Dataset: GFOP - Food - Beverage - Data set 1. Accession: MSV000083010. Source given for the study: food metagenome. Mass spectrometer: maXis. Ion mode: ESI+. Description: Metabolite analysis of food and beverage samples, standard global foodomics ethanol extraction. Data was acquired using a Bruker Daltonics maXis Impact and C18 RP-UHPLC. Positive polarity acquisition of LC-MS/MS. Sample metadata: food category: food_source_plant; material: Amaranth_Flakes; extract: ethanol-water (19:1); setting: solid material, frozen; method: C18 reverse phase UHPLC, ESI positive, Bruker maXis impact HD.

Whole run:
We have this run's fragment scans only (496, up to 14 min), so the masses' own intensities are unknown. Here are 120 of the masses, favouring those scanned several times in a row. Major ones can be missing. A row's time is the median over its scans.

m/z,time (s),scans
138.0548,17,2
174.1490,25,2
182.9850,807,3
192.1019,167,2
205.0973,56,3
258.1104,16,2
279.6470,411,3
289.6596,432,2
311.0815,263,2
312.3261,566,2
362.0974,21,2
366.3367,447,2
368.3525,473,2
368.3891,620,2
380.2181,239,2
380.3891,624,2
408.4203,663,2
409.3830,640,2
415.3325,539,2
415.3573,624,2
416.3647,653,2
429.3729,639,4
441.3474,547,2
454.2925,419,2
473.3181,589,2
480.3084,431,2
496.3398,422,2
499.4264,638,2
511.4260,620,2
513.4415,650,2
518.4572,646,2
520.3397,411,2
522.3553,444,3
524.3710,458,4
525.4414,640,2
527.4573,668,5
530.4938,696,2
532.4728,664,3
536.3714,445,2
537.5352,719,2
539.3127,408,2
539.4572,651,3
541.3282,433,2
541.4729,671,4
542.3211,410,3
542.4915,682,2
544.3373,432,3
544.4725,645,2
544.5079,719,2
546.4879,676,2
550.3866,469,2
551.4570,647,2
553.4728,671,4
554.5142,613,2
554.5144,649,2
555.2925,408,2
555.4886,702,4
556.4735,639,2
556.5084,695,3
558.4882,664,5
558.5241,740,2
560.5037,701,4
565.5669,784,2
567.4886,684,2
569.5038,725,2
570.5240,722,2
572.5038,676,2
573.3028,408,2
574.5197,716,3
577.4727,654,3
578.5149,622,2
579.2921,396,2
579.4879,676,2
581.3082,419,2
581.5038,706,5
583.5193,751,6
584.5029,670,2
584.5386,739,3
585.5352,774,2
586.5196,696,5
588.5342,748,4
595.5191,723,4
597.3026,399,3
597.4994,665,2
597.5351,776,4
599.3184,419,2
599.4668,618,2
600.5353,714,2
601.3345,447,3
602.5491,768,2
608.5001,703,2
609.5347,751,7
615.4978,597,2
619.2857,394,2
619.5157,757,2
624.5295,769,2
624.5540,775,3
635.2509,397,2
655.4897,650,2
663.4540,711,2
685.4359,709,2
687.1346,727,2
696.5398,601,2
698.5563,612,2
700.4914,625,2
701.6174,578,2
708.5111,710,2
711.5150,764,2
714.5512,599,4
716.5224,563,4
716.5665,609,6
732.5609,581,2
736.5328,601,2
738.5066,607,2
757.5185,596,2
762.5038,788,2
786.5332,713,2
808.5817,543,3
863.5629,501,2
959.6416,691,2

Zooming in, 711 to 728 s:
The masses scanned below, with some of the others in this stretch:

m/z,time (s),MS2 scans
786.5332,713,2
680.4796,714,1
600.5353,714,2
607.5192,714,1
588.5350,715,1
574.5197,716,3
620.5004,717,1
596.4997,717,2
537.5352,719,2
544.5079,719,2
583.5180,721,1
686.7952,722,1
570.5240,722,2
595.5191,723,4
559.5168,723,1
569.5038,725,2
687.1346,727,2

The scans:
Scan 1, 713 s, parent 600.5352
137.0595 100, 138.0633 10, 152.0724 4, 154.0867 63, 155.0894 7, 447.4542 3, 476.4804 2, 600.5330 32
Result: Ion C39H70NO3+, likely [M+H]+ of C39H69NO3; structure open.
Peak assignments: 600.5330: C39H70NO3+ precursor; 154.0867: C8H12NO2+; 137.0595: C8H9O2+

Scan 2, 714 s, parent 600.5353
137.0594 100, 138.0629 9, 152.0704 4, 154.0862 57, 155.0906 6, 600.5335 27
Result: Ion formula C39H70NO3+; adduct and structure open.
Peak assignments: 600.5335: C39H70NO3+ precursor; 154.0862: C8H12NO2+; 137.0594: C8H9O2+

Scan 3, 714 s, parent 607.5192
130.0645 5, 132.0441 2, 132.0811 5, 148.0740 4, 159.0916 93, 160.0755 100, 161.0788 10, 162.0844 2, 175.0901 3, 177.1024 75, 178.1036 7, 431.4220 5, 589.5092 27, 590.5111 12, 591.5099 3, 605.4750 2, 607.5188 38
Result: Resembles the [M+H]+ spectrum of FA 26:1 amide of serotonin (m/z 553.4728); the precursor differs by +C4H6. So [M+H]+ of C40H66N2O2.
Peak assignments: 607.5188: C40H67N2O2+ precursor; 589.5092: C40H65N2O+ loss of H2O; 177.1024: C10H13N2O+; 160.0755: C10H10NO+; 159.0916: C10H11N2+; 132.0811: C9H10N+; 132.0441: C8H6NO+; 130.0645: C9H8N+

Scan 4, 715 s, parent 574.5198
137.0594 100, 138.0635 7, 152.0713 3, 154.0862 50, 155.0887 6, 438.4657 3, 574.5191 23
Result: [M+H]+ of C37H67NO3; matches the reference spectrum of CCCCCCCCCCCCCCCCCCCCCCCCCCCCC(=O)NCCc1ccc(O)c(O)c1. Chain isomers are possible.
Peak assignments: 574.5191: C37H68NO3+ precursor; 438.4657: C29H60NO+; 154.0862: C8H12NO2+; 152.0713: C8H10NO2+; 137.0594: C8H9O2+

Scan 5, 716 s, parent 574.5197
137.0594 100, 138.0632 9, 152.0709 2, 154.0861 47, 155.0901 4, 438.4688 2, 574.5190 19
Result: [M+H]+ of C37H67NO3; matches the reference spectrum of CCCCCCCCCCCCCCCCCCCCCCCCCCCCC(=O)NCCc1ccc(O)c(O)c1. Chain isomers are possible.
Peak assignments: 574.5190: C37H68NO3+ precursor; 154.0861: C8H12NO2+; 152.0709: C8H10NO2+; 137.0594: C8H9O2+

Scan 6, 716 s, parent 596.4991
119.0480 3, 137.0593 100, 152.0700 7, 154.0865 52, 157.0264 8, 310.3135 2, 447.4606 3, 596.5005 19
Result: Appears at about the same time as scan 4, and together they fit one molecule, C37H67NO3, as [M+H]+ there and [M+Na]+ here. Tentatively CCCCCCCCCCCCCCCCCCCCCCCCCCCCC(=O)NCCc1ccc(O)c(O)c1 or a related isomer (C37H67NO3, [M+Na]+). Another ion of the same compound would help confirm this.
Peak assignments: 596.5005: C37H67NNaO3+ precursor; 157.0264: C8H6NaO2+; 154.0865: C8H12NO2+; 152.0700: C8H10NO2+; 137.0593: C8H9O2+

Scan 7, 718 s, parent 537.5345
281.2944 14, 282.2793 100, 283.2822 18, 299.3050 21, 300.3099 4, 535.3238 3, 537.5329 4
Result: Tentatively N-[2-(hexadecanoylamino)ethyl]hexadecanamide, CCCCCCCCCCCCCCCC(=O)NCCNC(=O)CCCCCCCCCCCCCCC or a related isomer (C34H68N2O2, [M+H]+).
Peak assignments: 537.5329: C34H69N2O2+ precursor; 299.3050: C18H39N2O+; 282.2793: C18H36NO+; 281.2944: C18H37N2+

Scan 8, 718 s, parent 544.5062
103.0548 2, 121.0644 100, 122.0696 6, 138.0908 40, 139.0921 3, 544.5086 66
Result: Tentatively N-[2-(4-hydroxyphenyl)ethyl]octacosanamide, CCCCCCCCCCCCCCCCCCCCCCCCCCCC(=O)NCCc1ccc(O)cc1 or a related isomer (C36H65NO2, [M+H]+).
Peak assignments: 544.5086: C36H66NO2+ precursor; 138.0908: C8H12NO+; 121.0644: C8H9O+

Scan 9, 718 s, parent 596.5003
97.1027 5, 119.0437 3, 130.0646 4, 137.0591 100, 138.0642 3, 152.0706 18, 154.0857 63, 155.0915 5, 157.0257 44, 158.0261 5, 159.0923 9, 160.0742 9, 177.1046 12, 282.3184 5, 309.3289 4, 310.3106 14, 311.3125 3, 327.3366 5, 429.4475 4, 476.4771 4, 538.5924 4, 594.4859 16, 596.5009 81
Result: Comes out with scan 4, and together they fit one molecule, C37H67NO3, as [M+H]+ there and [M+Na]+ here. [M+Na]+ of C37H67NO3; probably CCCCCCCCCCCCCCCCCCCCCCCCCCCCC(=O)NCCc1ccc(O)c(O)c1 or a near isomer. Another ion of the same compound would help confirm this.
Peak assignments: 596.5009: C37H67NNaO3+ precursor; 310.3106: C20H40NO+; 157.0257: C8H6NaO2+; 154.0857: C8H12NO2+; 152.0706: C8H10NO2+; 137.0591: C8H9O2+

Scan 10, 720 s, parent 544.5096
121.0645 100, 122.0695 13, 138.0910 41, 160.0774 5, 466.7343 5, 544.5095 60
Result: Tentatively N-[2-(4-hydroxyphenyl)ethyl]octacosanamide, CCCCCCCCCCCCCCCCCCCCCCCCCCCC(=O)NCCc1ccc(O)cc1 or a related isomer (C36H65NO2, [M+H]+).
Peak assignments: 544.5095: C36H66NO2+ precursor; 138.0910: C8H12NO+; 121.0645: C8H9O+

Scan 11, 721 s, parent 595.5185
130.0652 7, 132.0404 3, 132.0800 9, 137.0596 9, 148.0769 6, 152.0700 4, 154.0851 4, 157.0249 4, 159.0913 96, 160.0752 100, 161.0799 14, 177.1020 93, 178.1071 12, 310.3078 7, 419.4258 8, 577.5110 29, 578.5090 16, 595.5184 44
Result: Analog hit: FA 26:1 amide of serotonin | [M+H]+ | delta +42.0470 | +C3H6. Formula C39H66N2O2, [M+H]+. Likely change: C3H6 more (longer chain).
Peak assignments: 595.5184: C39H67N2O2+ precursor; 577.5110: C39H65N2O+ loss of H2O; 419.4258: C29H55O+; 177.1020: C10H13N2O+; 160.0752: C10H10NO+; 159.0913: C10H11N2+; 132.0800: C9H10N+; 130.0652: C9H8N+

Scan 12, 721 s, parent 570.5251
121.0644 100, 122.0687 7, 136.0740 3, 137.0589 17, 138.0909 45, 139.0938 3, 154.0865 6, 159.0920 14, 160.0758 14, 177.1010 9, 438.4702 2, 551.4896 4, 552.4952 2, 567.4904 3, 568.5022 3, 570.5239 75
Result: Ion C38H68NO2+, likely [M+H]+ of C38H67NO2; structure open. Likely class: Phenols.
Peak assignments: 570.5239: C38H68NO2+ precursor; 160.0758: C10H10NO+; 154.0865: C8H12NO2+; 138.0909: C8H12NO+; 137.0589: C8H9O2+; 121.0644: C8H9O+

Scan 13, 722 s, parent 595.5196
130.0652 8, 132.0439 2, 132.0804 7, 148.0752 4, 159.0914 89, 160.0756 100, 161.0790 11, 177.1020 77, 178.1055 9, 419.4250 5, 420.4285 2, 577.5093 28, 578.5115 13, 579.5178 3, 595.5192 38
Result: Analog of FA 26:1 amide of serotonin; mass difference +42.0470, +C3H6. So [M+H]+ of C39H66N2O2. Reads as C3H6 more (longer chain).
Peak assignments: 577.5093: C39H65N2O+ loss of H2O; 419.4250: C29H55O+; 177.1020: C10H13N2O+; 160.0756: C10H10NO+; 159.0914: C10H11N2+; 148.0752: C9H10NO+; 132.0804: C9H10N+; 132.0439: C8H6NO+; 130.0652: C9H8N+

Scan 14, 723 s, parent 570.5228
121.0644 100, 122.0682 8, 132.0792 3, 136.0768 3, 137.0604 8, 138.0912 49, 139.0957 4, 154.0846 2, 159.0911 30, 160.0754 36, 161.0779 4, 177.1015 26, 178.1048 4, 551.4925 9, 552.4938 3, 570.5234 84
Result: By mass alone: 159.0911 C10H11N2+, 138.0912 C8H12NO+. Commonly read as 159.0911 (tryptophan immonium), though other structures fit. Candidate ion formulas, none certain: C38H68NO2+, score 0.22; C33H68N3O4+, score 0.20. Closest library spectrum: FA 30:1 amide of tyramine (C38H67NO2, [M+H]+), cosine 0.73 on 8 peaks; too weak to name it.

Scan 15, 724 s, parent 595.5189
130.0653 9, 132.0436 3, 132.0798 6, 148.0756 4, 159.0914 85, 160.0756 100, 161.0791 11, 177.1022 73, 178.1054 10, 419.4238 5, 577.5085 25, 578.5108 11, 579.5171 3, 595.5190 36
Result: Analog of FA 26:1 amide of serotonin; mass difference +42.0470, +C3H6. That gives C39H66N2O2 ([M+H]+). Reads as C3H6 more (longer chain).
Peak assignments: 595.5190: C39H67N2O2+ precursor; 577.5085: C39H65N2O+ loss of H2O; 419.4238: C29H55O+; 177.1022: C10H13N2O+; 160.0756: C10H10NO+; 159.0914: C10H11N2+; 148.0756: C9H10NO+; 132.0798: C9H10N+; 132.0436: C8H6NO+; 130.0653: C9H8N+

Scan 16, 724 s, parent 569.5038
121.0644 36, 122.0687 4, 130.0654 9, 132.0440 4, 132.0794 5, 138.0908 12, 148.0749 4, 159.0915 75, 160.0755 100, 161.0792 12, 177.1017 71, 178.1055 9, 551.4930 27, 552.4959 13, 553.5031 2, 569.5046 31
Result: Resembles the [M+H]+ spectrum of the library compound (CCCCCCCCCCCCCCCCCCCCCCCCC(=O)NCCc1c[nH]c2ccc(O)cc12, m/z 541.4728); the precursor differs by +C2H4. Likely C37H64N2O2, observed as [M+H]+. Probably C2H4 more (chain two carbons longer, or two methyls); the site is not known.
Peak assignments: 569.5046: C37H65N2O2+ precursor; 551.4930: C37H63N2O+ loss of H2O; 177.1017: C10H13N2O+; 160.0755: C10H10NO+; 159.0915: C10H11N2+; 148.0749: C9H10NO+; 138.0908: C8H12NO+; 132.0440: C8H6NO+; 130.0654: C9H8N+; 121.0644: C8H9O+

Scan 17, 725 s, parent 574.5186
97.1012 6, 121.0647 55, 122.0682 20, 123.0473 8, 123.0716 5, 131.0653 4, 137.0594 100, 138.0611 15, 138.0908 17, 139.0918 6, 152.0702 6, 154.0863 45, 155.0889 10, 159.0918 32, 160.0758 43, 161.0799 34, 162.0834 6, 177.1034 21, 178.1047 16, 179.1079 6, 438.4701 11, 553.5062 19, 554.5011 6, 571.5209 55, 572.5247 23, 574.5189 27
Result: Ion C37H68NO3+, likely [M+H]+ of C37H67NO3; structure open.
Peak assignments: 574.5189: C37H68NO3+ precursor; 160.0758: C10H10NO+; 154.0863: C8H12NO2+; 152.0702: C8H10NO2+; 138.0908: C8H12NO+; 137.0594: C8H9O2+; 121.0647: C8H9O+; 97.1012: C7H13+

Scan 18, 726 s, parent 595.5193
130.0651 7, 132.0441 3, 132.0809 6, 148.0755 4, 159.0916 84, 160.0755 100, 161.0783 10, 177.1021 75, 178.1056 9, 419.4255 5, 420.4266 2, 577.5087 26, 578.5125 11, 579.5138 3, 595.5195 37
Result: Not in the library, but it fragments like FA 26:1 amide of serotonin offset by +42.0470 = +C3H6. Formula C39H66N2O2, [M+H]+. Suggests C3H6 more (longer chain).
Peak assignments: 595.5195: C39H67N2O2+ precursor; 577.5087: C39H65N2O+ loss of H2O; 419.4255: C29H55O+; 177.1021: C10H13N2O+; 160.0755: C10H10NO+; 159.0916: C10H11N2+; 148.0755: C9H10NO+; 132.0809: C9H10N+; 132.0441: C8H6NO+; 130.0651: C9H8N+

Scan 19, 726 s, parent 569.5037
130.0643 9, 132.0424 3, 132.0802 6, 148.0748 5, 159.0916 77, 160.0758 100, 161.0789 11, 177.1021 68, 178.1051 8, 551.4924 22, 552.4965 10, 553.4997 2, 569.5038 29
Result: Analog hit: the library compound | CCCCCCCCCCCCCCCCCCCCCCCCC(=O)NCCc1c[nH]c2ccc(O)cc12 | [M+H]+ | delta +28.0313 | +C2H4. That gives C37H64N2O2 ([M+H]+). Likely change: C2H4 more (chain two carbons longer, or two methyls).
Peak assignments: 569.5038: C37H65N2O2+ precursor; 551.4924: C37H63N2O+ loss of H2O; 177.1021: C10H13N2O+; 160.0758: C10H10NO+; 159.0916: C10H11N2+; 148.0748: C9H10NO+; 132.0802: C9H10N+; 130.0643: C9H8N+

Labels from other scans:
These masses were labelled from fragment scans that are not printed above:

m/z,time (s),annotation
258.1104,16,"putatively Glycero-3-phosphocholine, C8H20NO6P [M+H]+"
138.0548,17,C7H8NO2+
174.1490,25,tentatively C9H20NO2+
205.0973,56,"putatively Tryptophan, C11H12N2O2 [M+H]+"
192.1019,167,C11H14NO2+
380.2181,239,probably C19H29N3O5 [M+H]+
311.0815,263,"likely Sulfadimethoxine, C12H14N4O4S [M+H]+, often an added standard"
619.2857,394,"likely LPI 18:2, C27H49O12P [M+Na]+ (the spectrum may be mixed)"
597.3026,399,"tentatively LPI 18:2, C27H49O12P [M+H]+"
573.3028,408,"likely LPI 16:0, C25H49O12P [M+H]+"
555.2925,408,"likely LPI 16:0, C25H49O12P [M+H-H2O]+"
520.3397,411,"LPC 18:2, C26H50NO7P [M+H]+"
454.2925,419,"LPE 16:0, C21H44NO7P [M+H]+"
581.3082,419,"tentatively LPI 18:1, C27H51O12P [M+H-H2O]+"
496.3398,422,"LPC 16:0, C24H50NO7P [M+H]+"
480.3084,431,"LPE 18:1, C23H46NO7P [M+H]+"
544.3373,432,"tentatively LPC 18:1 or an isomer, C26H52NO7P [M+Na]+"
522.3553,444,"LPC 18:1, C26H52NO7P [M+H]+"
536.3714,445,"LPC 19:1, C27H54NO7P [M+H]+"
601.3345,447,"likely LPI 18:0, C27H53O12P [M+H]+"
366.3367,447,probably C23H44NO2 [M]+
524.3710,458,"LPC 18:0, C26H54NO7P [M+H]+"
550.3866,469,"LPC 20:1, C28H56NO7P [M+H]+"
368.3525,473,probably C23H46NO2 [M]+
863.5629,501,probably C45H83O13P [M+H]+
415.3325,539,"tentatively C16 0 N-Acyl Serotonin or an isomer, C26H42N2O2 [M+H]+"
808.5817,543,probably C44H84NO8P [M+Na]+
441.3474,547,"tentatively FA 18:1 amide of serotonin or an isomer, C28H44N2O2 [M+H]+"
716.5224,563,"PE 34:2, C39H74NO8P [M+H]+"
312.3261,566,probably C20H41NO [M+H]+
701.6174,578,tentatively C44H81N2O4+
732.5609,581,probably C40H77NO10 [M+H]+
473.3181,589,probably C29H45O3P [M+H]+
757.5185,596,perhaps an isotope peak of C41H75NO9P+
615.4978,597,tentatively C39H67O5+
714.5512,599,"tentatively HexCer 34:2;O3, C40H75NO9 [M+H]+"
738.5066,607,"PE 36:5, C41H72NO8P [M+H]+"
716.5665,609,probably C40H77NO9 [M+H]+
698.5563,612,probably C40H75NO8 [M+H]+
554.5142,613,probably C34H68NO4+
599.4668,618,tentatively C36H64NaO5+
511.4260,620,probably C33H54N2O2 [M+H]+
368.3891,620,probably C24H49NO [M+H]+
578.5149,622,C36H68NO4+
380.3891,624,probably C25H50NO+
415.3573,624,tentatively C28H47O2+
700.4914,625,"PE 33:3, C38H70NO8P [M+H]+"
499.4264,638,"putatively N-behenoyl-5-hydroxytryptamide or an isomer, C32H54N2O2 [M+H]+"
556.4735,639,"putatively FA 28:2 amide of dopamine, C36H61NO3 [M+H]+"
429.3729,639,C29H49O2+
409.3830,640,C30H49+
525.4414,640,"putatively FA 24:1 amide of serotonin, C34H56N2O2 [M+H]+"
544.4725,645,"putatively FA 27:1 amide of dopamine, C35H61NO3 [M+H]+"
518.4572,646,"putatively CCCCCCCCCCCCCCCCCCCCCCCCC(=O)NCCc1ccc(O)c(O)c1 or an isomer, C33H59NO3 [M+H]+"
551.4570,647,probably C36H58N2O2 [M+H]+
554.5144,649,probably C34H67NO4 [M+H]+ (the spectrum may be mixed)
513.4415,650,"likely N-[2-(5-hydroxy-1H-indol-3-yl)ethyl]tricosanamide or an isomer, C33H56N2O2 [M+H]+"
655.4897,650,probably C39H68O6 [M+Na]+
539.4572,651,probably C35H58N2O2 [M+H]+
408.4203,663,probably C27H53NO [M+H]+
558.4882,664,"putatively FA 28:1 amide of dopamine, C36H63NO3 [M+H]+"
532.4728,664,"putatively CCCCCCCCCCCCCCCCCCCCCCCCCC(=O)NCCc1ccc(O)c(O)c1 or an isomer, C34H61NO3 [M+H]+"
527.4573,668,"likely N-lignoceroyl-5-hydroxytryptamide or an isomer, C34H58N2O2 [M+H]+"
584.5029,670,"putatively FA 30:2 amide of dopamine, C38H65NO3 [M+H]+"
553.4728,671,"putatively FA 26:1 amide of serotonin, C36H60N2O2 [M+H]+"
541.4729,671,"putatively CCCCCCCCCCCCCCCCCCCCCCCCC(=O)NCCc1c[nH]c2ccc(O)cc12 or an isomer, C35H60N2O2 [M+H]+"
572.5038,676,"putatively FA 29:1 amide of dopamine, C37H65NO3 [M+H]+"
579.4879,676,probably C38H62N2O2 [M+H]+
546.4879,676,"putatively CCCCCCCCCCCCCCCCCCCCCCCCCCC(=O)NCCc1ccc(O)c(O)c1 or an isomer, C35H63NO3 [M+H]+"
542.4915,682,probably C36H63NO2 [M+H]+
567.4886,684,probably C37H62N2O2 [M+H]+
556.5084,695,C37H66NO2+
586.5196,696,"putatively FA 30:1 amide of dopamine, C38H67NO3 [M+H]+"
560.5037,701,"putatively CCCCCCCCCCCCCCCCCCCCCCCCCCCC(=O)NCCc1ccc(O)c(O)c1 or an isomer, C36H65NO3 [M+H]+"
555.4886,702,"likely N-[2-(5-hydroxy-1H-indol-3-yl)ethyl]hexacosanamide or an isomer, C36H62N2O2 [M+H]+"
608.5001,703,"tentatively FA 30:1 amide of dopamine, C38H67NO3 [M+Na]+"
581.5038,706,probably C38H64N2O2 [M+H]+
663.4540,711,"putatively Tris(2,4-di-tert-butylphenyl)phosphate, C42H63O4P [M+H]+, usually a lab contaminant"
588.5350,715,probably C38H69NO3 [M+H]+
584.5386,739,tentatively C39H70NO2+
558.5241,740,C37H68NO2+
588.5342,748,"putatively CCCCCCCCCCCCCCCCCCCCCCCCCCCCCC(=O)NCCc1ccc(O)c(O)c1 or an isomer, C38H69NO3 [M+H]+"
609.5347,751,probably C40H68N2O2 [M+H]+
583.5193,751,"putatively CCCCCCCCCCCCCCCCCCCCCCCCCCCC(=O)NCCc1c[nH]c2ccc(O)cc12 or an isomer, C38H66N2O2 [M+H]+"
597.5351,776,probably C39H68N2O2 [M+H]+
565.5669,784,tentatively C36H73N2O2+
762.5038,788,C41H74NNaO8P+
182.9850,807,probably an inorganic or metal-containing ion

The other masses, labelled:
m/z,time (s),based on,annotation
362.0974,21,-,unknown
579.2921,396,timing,probably [M+H-H2O]+ of the molecule that gives 597.3026 (tentatively LPI 18:2)
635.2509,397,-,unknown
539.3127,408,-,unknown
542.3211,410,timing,probably [M+Na]+ of the molecule that gives 520.3397 (LPC 18:2)
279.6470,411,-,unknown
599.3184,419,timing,probably [M+H]+ of the molecule that gives 581.3082 (tentatively LPI 18:1)
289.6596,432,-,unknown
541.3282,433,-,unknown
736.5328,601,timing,probably [M+Na]+ of the molecule that gives 714.5512 (tentatively HexCer 34:2;O3)
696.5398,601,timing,probably [M+H-H2O]+ of the molecule that gives 714.5512 (tentatively HexCer 34:2;O3)
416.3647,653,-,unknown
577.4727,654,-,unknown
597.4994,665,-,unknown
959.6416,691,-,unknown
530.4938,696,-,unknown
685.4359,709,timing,"probably [M+Na]+ of the molecule that gives 663.4540 (putatively Tris(2,4-di-tert-butylphenyl)phosphate), usually a lab contaminant"
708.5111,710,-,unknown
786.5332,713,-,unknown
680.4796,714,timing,"probably [M+NH4]+ of the molecule that gives 663.4540 (putatively Tris(2,4-di-tert-butylphenyl)phosphate), usually a lab contaminant"
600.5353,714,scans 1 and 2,probably C39H69NO3 [M+H]+
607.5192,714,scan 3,probably C40H66N2O2 [M+H]+
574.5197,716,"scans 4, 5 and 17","putatively CCCCCCCCCCCCCCCCCCCCCCCCCCCCC(=O)NCCc1ccc(O)c(O)c1 or an isomer, C37H67NO3 [M+H]+"
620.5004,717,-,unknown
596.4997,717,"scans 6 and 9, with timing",probably [M+Na]+ of the molecule that gives 574.5197 (C37H67NO3)
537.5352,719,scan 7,"tentatively N-[2-(hexadecanoylamino)ethyl]hexadecanamide or an isomer, C34H68N2O2 [M+H]+, usually a lab contaminant"
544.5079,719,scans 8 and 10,"tentatively N-[2-(4-hydroxyphenyl)ethyl]octacosanamide or an isomer, C36H65NO2 [M+H]+"
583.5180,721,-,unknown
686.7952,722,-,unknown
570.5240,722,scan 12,probably C38H67NO2 [M+H]+
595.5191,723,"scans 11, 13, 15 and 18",probably C39H66N2O2 [M+H]+
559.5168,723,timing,"probably [M+Na]+ of the molecule that gives 537.5352 (tentatively N-[2-(hexadecanoylamino)ethyl]hexadecanamide or an isomer), usually a lab contaminant"
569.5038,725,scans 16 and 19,probably C37H64N2O2 [M+H]+
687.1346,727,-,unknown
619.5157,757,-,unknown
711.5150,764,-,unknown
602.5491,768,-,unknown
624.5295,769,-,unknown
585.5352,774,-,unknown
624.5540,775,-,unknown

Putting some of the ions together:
- At 399 s, 2 masses probably come from one molecule, tentatively LPI 18:2 (C27H49O12P): 597.3026 [M+H]+ and 579.2921 [M+H-H2O]+.
- At 411 s, 2 masses probably come from one molecule, LPC 18:2 (C26H50NO7P): 520.3397 [M+H]+ and 542.3211 [M+Na]+.
- At 419 s, 2 masses probably come from one molecule, tentatively LPI 18:1 (C27H51O12P): 581.3082 [M+H-H2O]+ and 599.3184 [M+H]+.
- At 599 s, 3 masses probably come from one molecule, tentatively HexCer 34:2;O3 (C40H75NO9): 714.5512 [M+H]+, 736.5328 [M+Na]+ and 696.5398 [M+H-H2O]+.
- At 711 s, 3 masses probably come from one molecule, putatively Tris(2,4-di-tert-butylphenyl)phosphate (C42H63O4P), usually a lab contaminant: 663.4540 [M+H]+, 685.4359 [M+Na]+ and 680.4796 [M+NH4]+.
- At 716 s, 2 masses probably come from one molecule, putatively CCCCCCCCCCCCCCCCCCCCCCCCCCCCC(=O)NCCc1ccc(O)c(O)c1 or an isomer (C37H67NO3): 574.5197 [M+H]+ and 596.4997 [M+Na]+.
- At 719 s, 2 masses probably come from one molecule, tentatively N-[2-(hexadecanoylamino)ethyl]hexadecanamide or an isomer (C34H68N2O2), usually a lab contaminant: 537.5352 [M+H]+ and 559.5168 [M+Na]+.